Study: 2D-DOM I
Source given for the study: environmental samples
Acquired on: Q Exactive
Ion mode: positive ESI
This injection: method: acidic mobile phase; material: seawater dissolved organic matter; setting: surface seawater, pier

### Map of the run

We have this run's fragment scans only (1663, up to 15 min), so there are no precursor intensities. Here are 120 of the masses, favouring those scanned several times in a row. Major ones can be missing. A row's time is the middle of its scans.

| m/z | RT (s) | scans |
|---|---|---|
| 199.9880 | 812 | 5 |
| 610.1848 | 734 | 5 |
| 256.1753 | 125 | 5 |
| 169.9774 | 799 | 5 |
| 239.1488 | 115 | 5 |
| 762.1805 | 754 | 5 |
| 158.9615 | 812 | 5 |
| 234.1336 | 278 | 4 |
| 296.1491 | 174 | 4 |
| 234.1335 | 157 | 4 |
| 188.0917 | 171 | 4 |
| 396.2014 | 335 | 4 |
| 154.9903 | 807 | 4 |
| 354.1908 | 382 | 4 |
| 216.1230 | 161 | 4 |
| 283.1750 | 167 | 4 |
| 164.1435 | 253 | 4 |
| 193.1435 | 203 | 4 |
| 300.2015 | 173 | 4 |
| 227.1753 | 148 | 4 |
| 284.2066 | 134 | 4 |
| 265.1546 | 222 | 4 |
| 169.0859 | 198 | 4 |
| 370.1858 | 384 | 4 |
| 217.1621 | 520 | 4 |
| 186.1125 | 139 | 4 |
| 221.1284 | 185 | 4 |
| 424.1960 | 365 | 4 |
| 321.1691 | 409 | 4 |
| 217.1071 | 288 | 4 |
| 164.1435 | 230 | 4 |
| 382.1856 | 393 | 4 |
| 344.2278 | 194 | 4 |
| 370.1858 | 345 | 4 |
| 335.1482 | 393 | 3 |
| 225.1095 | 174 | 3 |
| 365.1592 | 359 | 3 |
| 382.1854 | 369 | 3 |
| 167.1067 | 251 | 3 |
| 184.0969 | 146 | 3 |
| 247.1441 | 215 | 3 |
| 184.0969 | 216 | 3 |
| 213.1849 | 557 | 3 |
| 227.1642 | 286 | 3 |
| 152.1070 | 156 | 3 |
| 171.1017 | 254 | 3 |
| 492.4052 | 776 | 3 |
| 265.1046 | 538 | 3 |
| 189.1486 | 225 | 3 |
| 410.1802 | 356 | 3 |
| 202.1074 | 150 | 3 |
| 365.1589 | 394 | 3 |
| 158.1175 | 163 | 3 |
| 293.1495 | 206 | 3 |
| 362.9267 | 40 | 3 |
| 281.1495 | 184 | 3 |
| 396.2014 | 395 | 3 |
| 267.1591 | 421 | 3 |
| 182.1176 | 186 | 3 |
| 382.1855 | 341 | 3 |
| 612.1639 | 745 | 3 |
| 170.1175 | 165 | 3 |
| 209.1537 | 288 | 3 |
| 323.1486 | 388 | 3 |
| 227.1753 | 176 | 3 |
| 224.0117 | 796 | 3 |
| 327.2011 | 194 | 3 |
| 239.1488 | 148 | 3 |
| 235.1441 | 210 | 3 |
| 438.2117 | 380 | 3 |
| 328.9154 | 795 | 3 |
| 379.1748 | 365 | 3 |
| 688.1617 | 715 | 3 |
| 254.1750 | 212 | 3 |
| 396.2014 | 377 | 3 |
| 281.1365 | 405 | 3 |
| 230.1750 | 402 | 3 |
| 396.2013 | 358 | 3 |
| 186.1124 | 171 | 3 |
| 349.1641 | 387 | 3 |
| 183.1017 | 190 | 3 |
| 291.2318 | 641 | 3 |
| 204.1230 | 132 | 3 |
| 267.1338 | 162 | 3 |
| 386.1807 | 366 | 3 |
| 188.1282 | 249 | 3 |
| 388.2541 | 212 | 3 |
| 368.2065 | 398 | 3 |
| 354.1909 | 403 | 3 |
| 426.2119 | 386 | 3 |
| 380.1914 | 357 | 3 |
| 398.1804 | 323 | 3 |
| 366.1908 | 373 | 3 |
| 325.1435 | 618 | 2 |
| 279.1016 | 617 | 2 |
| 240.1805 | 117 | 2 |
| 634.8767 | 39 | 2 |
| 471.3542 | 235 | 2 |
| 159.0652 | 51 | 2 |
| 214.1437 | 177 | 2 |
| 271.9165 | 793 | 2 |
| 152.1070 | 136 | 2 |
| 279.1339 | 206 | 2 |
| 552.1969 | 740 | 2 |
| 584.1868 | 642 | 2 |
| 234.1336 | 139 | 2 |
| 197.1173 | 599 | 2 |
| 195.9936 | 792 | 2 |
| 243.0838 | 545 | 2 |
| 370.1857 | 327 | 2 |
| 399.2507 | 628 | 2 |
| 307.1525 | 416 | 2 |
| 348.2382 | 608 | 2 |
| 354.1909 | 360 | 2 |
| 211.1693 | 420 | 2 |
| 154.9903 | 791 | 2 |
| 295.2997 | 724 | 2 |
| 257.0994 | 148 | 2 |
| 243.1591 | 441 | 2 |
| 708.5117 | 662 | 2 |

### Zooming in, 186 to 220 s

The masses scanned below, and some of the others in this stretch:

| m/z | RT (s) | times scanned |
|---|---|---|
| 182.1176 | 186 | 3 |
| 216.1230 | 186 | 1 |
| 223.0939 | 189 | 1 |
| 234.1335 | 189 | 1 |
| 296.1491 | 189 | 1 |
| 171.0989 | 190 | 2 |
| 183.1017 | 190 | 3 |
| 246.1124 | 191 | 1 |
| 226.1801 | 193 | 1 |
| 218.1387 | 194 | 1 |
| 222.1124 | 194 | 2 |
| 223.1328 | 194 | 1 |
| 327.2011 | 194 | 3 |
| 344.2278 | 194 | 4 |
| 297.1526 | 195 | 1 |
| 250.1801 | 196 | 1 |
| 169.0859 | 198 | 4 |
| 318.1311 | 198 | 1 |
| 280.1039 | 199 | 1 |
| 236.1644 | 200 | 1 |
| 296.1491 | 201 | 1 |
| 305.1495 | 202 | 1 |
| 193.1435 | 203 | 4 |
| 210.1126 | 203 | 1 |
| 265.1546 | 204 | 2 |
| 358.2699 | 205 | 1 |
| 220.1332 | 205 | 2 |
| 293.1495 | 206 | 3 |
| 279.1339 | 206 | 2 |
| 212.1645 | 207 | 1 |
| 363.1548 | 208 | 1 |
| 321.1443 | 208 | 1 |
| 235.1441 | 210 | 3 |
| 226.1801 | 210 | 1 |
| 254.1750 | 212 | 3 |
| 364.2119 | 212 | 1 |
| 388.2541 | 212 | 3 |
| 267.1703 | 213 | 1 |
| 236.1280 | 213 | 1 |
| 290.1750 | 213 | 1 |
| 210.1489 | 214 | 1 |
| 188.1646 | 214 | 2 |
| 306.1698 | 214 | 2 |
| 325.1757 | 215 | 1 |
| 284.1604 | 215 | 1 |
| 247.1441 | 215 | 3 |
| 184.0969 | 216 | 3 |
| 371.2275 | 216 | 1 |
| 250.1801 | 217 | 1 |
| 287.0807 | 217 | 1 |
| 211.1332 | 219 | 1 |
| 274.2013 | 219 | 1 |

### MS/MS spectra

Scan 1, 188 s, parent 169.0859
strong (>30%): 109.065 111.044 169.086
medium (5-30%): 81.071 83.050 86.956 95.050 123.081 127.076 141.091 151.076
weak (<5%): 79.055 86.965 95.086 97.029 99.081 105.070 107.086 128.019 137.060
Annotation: Composition C9H13O3+; not identified further.
Fragment ions:
81.071: C6H9+
83.050: C5H7O+
95.050: C6H7O+
109.065: C7H9O+
111.044: C6H7O2+
123.081: C8H11O+
127.076: C7H11O2+
141.091: C8H13O2+
151.076: C9H11O2+
169.086: precursor
Possible structures for C9H12O3 [M+H]+ (probability):
3-methyl-2-(3-oxobutyl)-2H-furan-5-one, CC(=O)CCC1OC(=O)C=C1C: 18%
Epoxyoxophorone, CC1(C)CC(=O)C2OC2(C)C1=O: 4%
2-(3-oxobutyl)cyclopentane-1,3-dione, CC(=O)CCC1C(=O)CCC1=O: 3%
CC(=O)CCC1=C(C)COC1=O (in silico): 3%
not listed: 72%

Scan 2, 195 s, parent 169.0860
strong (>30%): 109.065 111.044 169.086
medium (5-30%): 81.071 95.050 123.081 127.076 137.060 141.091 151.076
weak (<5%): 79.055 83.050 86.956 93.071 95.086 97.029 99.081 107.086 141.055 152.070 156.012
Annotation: Ion C9H13O3+, likely [M+H]+ of C9H12O3; structure open.
Fragment ions:
79.055: C6H7+
81.071: C6H9+
83.050: C5H7O+
93.071: C7H9+
95.050: C6H7O+
97.029: C5H5O2+
99.081: C6H11O+
109.065: C7H9O+
111.044: C6H7O2+
123.081: C8H11O+
127.076: C7H11O2+
137.060: C8H9O2+
141.091: C8H13O2+
151.076: C9H11O2+
169.086: precursor

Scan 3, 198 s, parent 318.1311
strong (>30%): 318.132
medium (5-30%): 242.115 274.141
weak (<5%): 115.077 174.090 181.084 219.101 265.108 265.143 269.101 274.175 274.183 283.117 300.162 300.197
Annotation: Ion C15H21NNaO5+, likely [M+Na]+ of C15H21NO5; structure open.
Fragment ions:
242.115: C13H17NNaO2+
265.108: C14H17O5+
274.141: C14H21NNaO3+
318.132: precursor

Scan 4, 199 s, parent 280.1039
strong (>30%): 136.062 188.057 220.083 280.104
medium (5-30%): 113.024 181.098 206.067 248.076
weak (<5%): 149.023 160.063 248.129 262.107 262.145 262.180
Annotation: Ion C11H14N5O4+, likely [M+H]+ of C11H13N5O4; structure open. Likely class: Carboxylic acids and derivatives.
Fragment ions:
113.024: C5H5O3+
136.062: C5H6N5+
160.063: C7H6N5+
181.098: C9H13N2O2+
188.057: C8H6N5O+
206.067: C8H8N5O2+
220.083: C9H10N5O2+
280.104: precursor
Possible structures for C11H13N5O4 [M+H]+ (probability):
COC(=O)CC(Nc1ncnc2nc[nH]c12)C(=O)OC (in silico): 17%
not listed: 83%

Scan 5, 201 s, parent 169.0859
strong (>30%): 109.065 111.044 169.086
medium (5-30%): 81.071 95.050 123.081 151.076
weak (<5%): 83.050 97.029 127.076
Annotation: Ion C9H13O3+, likely [M+H]+ of C9H12O3; structure open.
Fragment ions:
81.071: C6H9+
83.050: C5H7O+
95.050: C6H7O+
97.029: C5H5O2+
109.065: C7H9O+
111.044: C6H7O2+
123.081: C8H11O+
151.076: C9H11O2+
169.086: precursor

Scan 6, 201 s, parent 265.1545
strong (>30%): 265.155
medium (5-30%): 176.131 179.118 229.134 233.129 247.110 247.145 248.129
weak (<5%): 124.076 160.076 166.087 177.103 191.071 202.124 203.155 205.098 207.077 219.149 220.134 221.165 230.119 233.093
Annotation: Composition C14H21N2O3+; not identified further.
Fragment ions:
124.076: C7H10NO+
160.076: C10H10NO+
166.087: C9H12NO2+
176.131: C11H16N2+•
177.103: C10H13N2O+
179.118: C10H15N2O+
191.071: C11H11O3+
202.124: C13H16NO+
203.155: C13H19N2+
205.098: C11H13N2O2+
207.077: C10H11N2O3+
219.149: C13H19N2O+
220.134: C13H18NO2+
221.165: C13H21N2O+
229.134: C14H17N2O+
230.119: C14H16NO2+
233.129: C13H17N2O2+
247.145: C14H19N2O2+
248.129: C14H18NO3+
265.155: precursor

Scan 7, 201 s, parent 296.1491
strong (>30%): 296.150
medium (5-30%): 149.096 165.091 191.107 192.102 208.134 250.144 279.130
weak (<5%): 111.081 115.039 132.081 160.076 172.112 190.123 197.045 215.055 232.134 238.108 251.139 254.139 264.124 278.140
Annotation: Comes out with scan 3, and together they fit one molecule, C15H21NO5, as [M+Na]+ there and [M+H]+ here. That would make the ion C15H22NO5+.
Fragment ions:
111.081: C7H11O+
115.039: C5H7O3+
132.081: C9H10N+
149.096: C10H13O+
160.076: C10H10NO+
165.091: C10H13O2+
172.112: C12H14N+
190.123: C12H16NO+
191.107: C12H15O2+
192.102: C11H14NO2+
197.045: C9H9O5+
208.134: C12H18NO2+
232.134: C14H18NO2+
238.108: C12H16NO4+
250.144: C14H20NO3+
254.139: C13H20NO4+
264.124: C14H18NO4+
278.140: C15H20NO4+
296.150: precursor

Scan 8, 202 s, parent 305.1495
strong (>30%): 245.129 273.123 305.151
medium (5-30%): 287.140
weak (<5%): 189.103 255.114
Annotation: Ion C16H21N2O4+, likely [M+H]+ of C16H20N2O4; structure open.
Fragment ions:
245.129: C14H17N2O2+
255.114: C15H15N2O2+
273.123: C15H17N2O3+
287.140: C16H19N2O3+
305.151: precursor
Possible structures for C16H20N2O4 [M+H]+ (probability):
Tomaymycin, CC=C1CC2C(OC)Nc3cc(O)c(OC)cc3C(=O)N2C1: 39%
not listed: 61%

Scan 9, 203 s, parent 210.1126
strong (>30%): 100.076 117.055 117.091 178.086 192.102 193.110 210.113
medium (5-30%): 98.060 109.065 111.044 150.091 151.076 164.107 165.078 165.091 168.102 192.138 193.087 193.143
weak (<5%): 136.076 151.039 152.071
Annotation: Composition C11H16NO3+; not identified further.
Fragment ions:
98.060: C5H8NO+
100.076: C5H10NO+
109.065: C7H9O+
111.044: C6H7O2+
117.055: C5H9O3+
117.091: C6H13O2+
136.076: C8H10NO+
150.091: C9H12NO+
151.039: C8H7O3+
151.076: C9H11O2+
152.071: C8H10NO2+
164.107: C10H14NO+
165.078: C9H11NO2+•
165.091: C10H13O2+
168.102: C9H14NO2+
178.086: C10H12NO2+
192.102: C11H14NO2+
193.087: C11H13O3+
193.110: C11H15NO2+•
210.113: precursor

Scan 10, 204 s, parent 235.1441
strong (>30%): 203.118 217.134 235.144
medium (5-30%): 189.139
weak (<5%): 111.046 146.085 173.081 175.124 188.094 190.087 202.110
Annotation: Ion C13H19N2O2+, likely [M+H]+ of C13H18N2O2; structure open.
Fragment ions:
175.124: C11H15N2+
189.139: C12H17N2+
203.118: C12H15N2O+
217.134: C13H17N2O+
235.144: precursor

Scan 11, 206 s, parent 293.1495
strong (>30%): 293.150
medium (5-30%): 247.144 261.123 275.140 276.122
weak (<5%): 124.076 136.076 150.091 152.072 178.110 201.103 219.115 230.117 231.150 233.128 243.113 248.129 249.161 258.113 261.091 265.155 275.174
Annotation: Composition C15H21N2O4+; not identified further.
Fragment ions:
124.076: C7H10NO+
136.076: C8H10NO+
150.091: C9H12NO+
152.072: C8H10NO2+
201.103: C12H13N2O+
231.150: C14H19N2O+
233.128: C13H17N2O2+
243.113: C14H15N2O2+
247.144: C14H19N2O2+
248.129: C14H18NO3+
249.161: C14H21N2O2+
258.113: C15H16NO3+
261.123: C14H17N2O3+
265.155: C14H21N2O3+
275.140: C15H19N2O3+
293.150: precursor

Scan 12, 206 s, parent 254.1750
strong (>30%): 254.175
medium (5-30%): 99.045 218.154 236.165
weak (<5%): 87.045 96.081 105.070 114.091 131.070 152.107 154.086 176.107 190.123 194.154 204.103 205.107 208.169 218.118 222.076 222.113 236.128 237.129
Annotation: Composition C14H24NO3+; not identified further.
Fragment ions:
87.045: C4H7O2+
96.081: C6H10N+
99.045: C5H7O2+
105.070: C8H9+
114.091: C6H12NO+
131.070: C6H11O3+
152.107: C9H14NO+
154.086: C8H12NO2+
176.107: C11H14NO+
190.123: C12H16NO+
194.154: C12H20NO+
208.169: C13H22NO+
218.154: C14H20NO+
236.165: C14H22NO2+
254.175: precursor

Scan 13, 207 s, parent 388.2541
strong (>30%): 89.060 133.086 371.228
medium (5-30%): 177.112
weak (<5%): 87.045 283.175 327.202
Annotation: [M+NH4]+ of C16H34O9: Octaethylene glycol, OCCOCCOCCOCCOCCOCCOCCOCCO. Likely class: Organooxygen compounds.
Fragment ions:
87.045: C4H7O2+
89.060: C4H9O2+ from *CCOCCO
133.086: C6H13O3+ from *CCOCCOCCO
177.112: C8H17O4+ from *CCOCCOCCOCCO
371.228: C16H35O9+
Possible structures for C16H34O9 [M+NH4]+ (probability):
Octaethylene glycol, OCCOCCOCCOCCOCCOCCOCCOCCO: 91%
not listed: 9%

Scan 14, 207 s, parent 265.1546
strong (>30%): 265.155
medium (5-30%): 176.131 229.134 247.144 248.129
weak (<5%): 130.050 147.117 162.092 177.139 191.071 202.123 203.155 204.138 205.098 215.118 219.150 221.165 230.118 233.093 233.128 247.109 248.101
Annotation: Composition C14H21N2O3+; not identified further.
Fragment ions:
130.050: C5H8NO3+
147.117: C11H15+
162.092: C10H12NO+
176.131: C11H16N2+•
177.139: C11H17N2+
191.071: C11H11O3+
202.123: C13H16NO+
203.155: C13H19N2+
204.138: C13H18NO+
205.098: C11H13N2O2+
215.118: C13H15N2O+
219.150: C13H19N2O+
221.165: C13H21N2O+
229.134: C14H17N2O+
230.118: C14H16NO2+
233.128: C13H17N2O2+
247.144: C14H19N2O2+
248.129: C14H18NO3+
265.155: precursor

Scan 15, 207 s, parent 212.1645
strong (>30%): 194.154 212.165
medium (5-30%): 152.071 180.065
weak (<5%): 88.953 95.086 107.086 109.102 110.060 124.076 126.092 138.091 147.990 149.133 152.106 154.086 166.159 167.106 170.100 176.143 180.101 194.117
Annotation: Ion C12H22NO2+, likely [M+H]+ of C12H21NO2; structure open.
Fragment ions:
95.086: C7H11+
109.102: C8H13+
110.060: C6H8NO+
124.076: C7H10NO+
126.092: C7H12NO+
149.133: C11H17+
152.106: C9H14NO+
154.086: C8H12NO2+
166.159: C11H20N+
167.106: C10H15O2+
176.143: C12H18N+
194.154: C12H20NO+
212.165: precursor

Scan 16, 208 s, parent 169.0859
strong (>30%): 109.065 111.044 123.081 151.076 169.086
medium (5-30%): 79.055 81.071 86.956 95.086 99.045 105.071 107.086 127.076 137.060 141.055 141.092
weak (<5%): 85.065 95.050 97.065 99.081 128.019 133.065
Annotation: Composition C9H13O3+; not identified further.
Fragment ions:
79.055: C6H7+
81.071: C6H9+
85.065: C5H9O+
95.050: C6H7O+
95.086: C7H11+
97.065: C6H9O+
99.045: C5H7O2+
99.081: C6H11O+
105.071: C8H9+
107.086: C8H11+
109.065: C7H9O+
111.044: C6H7O2+
123.081: C8H11O+
127.076: C7H11O2+
133.065: C9H9O+
137.060: C8H9O2+
141.055: C7H9O3+
141.092: C8H13O2+
151.076: C9H11O2+
169.086: precursor
Possible structures for C9H12O3 [M+H]+ (probability):
3-methyl-2-(3-oxobutyl)-2H-furan-5-one, CC(=O)CCC1OC(=O)C=C1C: 18%
Epoxyoxophorone, CC1(C)CC(=O)C2OC2(C)C1=O: 4%
2-(3-oxobutyl)cyclopentane-1,3-dione, CC(=O)CCC1C(=O)CCC1=O: 3%
CC(=O)CCC1=C(C)COC1=O (in silico): 3%
not listed: 72%

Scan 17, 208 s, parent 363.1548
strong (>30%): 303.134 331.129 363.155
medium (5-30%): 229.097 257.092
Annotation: Ion C18H23N2O6+, likely [M+H]+ of C18H22N2O6; structure open.
Fragment ions:
229.097: C13H13N2O2+
257.092: C14H13N2O3+
303.134: C16H19N2O4+
331.129: C17H19N2O5+
363.155: precursor

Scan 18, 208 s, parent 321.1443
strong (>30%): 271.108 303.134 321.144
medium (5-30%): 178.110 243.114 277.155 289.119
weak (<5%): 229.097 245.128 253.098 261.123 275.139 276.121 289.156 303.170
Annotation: Ion C16H21N2O5+, likely [M+H]+ of C16H20N2O5; structure open.
Fragment ions:
178.110: C10H14N2O+•
229.097: C13H13N2O2+
253.098: C15H13N2O2+
261.123: C14H17N2O3+
271.108: C15H15N2O3+
277.155: C15H21N2O3+
289.119: C15H17N2O4+
303.134: C16H19N2O4+
321.144: precursor

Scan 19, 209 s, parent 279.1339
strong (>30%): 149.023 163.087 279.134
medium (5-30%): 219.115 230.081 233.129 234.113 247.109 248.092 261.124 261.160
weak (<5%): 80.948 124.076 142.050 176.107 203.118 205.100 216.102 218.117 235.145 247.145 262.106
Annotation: Composition C14H19N2O4+; not identified further.
Fragment ions:
124.076: C7H10NO+
149.023: C8H5O3+
163.087: C9H11N2O+
203.118: C12H15N2O+
216.102: C13H14NO2+
230.081: C13H12NO3+
233.129: C13H17N2O2+
234.113: C13H16NO3+
235.145: C13H19N2O2+
247.109: C13H15N2O3+
248.092: C13H14NO4+
261.124: C14H17N2O3+
279.134: precursor

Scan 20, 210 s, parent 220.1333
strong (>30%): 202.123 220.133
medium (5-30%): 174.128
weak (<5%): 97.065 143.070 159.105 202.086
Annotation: Ion C13H18NO2+, likely [M+H]+ of C13H17NO2; structure open.
Fragment ions:
174.128: C12H16N+
202.123: C13H16NO+
220.133: precursor

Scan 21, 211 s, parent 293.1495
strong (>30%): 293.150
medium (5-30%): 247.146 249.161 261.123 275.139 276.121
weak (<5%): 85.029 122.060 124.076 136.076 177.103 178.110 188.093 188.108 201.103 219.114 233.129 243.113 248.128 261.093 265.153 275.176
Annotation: Composition C15H21N2O4+; not identified further.
Fragment ions:
85.029: C4H5O2+
122.060: C7H8NO+
124.076: C7H10NO+
136.076: C8H10NO+
177.103: C10H13N2O+
178.110: C10H14N2O+•
201.103: C12H13N2O+
233.129: C13H17N2O2+
243.113: C14H15N2O2+
248.128: C14H18NO3+
249.161: C14H21N2O2+
261.123: C14H17N2O3+
275.139: C15H19N2O3+
293.150: precursor

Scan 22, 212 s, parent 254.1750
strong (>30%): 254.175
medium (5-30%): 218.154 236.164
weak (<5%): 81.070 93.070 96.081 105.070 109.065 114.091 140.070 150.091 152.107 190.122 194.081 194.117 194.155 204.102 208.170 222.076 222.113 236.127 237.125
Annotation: Ion C14H24NO3+, likely [M+H]+ of C14H23NO3; structure open.
Fragment ions:
81.070: C6H9+
93.070: C7H9+
96.081: C6H10N+
105.070: C8H9+
109.065: C7H9O+
114.091: C6H12NO+
140.070: C7H10NO2+
150.091: C9H12NO+
152.107: C9H14NO+
190.122: C12H16NO+
194.117: C11H16NO2+
194.155: C12H20NO+
208.170: C13H22NO+
218.154: C14H20NO+
236.164: C14H22NO2+
254.175: precursor

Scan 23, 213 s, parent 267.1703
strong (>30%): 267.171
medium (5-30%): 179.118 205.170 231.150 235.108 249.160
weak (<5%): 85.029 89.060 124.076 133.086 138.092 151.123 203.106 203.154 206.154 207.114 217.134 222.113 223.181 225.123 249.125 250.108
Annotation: Composition C14H23N2O3+; not identified further.
Fragment ions:
85.029: C4H5O2+
124.076: C7H10NO+
138.092: C8H12NO+
151.123: C9H15N2+
179.118: C10H15N2O+
203.154: C13H19N2+
205.170: C13H21N2+
206.154: C13H20NO+
207.114: C11H15N2O2+
217.134: C13H17N2O+
222.113: C12H16NO3+
223.181: C13H23N2O+
225.123: C11H17N2O3+
231.150: C14H19N2O+
249.160: C14H21N2O2+
267.171: precursor

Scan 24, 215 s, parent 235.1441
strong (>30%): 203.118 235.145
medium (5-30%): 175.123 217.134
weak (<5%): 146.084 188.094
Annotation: Ion C13H19N2O2+, likely [M+H]+ of C13H18N2O2; structure open.
Fragment ions:
175.123: C11H15N2+
203.118: C12H15N2O+
217.134: C13H17N2O+
235.145: precursor

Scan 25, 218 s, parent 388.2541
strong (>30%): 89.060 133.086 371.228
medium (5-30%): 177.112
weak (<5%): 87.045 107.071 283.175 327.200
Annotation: [M+NH4]+ of C16H34O9: Octaethylene glycol, OCCOCCOCCOCCOCCOCCOCCOCCO. Likely class: Organooxygen compounds.
Fragment ions:
87.045: C4H7O2+
89.060: C4H9O2+ from *CCOCCO
133.086: C6H13O3+ from *CCOCCOCCO
177.112: C8H17O4+ from *CCOCCOCCOCCO
371.228: C16H35O9+
Possible structures for C16H34O9 [M+NH4]+ (probability):
Octaethylene glycol, OCCOCCOCCOCCOCCOCCOCCOCCO: 91%
not listed: 9%

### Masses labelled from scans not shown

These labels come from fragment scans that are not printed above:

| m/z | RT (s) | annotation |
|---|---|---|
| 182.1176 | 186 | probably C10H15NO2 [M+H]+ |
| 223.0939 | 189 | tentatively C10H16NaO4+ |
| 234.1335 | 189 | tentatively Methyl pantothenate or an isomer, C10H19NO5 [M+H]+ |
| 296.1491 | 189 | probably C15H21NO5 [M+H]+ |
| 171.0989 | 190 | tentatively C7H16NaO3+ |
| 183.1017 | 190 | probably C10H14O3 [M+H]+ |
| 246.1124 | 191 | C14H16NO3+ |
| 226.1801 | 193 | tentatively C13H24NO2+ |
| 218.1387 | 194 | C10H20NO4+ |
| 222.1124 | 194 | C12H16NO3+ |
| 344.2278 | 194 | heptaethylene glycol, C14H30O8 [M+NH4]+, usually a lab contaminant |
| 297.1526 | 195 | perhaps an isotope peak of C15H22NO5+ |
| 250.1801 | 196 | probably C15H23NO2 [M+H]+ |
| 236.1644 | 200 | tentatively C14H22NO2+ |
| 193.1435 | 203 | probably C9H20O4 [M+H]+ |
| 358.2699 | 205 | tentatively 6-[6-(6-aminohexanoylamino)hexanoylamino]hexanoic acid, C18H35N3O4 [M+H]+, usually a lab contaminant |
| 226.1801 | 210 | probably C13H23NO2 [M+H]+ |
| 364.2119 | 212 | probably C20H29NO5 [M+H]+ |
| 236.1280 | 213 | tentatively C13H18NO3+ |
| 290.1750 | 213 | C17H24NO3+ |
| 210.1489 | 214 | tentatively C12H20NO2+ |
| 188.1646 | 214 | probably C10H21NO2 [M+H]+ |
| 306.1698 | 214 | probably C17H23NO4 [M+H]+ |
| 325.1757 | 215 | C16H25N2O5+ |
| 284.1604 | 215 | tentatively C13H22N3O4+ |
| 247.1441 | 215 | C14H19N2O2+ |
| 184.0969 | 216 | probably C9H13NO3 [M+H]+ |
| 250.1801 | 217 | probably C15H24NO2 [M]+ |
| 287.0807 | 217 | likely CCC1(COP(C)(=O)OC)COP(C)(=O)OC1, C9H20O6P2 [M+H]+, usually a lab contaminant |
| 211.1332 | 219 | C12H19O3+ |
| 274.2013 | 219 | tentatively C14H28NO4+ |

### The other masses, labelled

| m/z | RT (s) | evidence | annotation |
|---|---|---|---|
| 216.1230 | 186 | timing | probably [M+H-H2O]+ of the molecule that gives 234.1335 (tentatively Methyl pantothenate or an isomer) |
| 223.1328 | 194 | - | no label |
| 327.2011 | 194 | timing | probably [M+H]+ of the molecule that gives 344.2278 (heptaethylene glycol), usually a lab contaminant |
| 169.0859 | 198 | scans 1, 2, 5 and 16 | probably C9H12O3 [M+H]+ |
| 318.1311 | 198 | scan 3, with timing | probably [M+Na]+ of the molecule that gives 296.1491 (C15H21NO5) |
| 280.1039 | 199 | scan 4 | probably C11H13N5O4 [M+H]+ |
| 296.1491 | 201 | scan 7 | probably C15H21NO5 [M+H]+ |
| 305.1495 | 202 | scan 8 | probably C16H20N2O4 [M+H]+ |
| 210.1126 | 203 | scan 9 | C11H16NO3+ |
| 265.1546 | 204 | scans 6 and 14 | C14H21N2O3+ |
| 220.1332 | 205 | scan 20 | probably C13H17NO2 [M+H]+ |
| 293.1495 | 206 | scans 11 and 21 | C15H21N2O4+ |
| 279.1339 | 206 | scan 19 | C14H19N2O4+ |
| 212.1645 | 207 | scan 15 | probably C12H21NO2 [M+H]+ |
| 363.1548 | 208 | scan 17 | probably C18H22N2O6 [M+H]+ |
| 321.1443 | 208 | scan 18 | probably C16H20N2O5 [M+H]+ |
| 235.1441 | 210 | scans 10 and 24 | probably C13H18N2O2 [M+H]+ |
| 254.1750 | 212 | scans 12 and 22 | probably C14H23NO3 [M+H]+ |
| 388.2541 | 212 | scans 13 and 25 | Octaethylene glycol, C16H34O9 [M+NH4]+, usually a lab contaminant |
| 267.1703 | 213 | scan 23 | C14H23N2O3+ |
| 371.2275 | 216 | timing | probably [M+H]+ of the molecule that gives 388.2541 (Octaethylene glycol), usually a lab contaminant |

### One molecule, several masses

- At 189 s, 2 masses probably come from one molecule, tentatively Methyl pantothenate or an isomer (C10H19NO5): 234.1335 [M+H]+ and 216.1230 [M+H-H2O]+.
- At 194 s, 2 masses probably come from one molecule, heptaethylene glycol (C14H30O8), usually a lab contaminant: 344.2278 [M+NH4]+ and 327.2011 [M+H]+.
- At 201 s, 2 masses probably come from one molecule, C15H21NO5: 296.1491 [M+H]+ and 318.1311 [M+Na]+.
- At 212 s, 2 masses probably come from one molecule, Octaethylene glycol (C16H34O9), usually a lab contaminant: 388.2541 [M+NH4]+ and 371.2275 [M+H]+.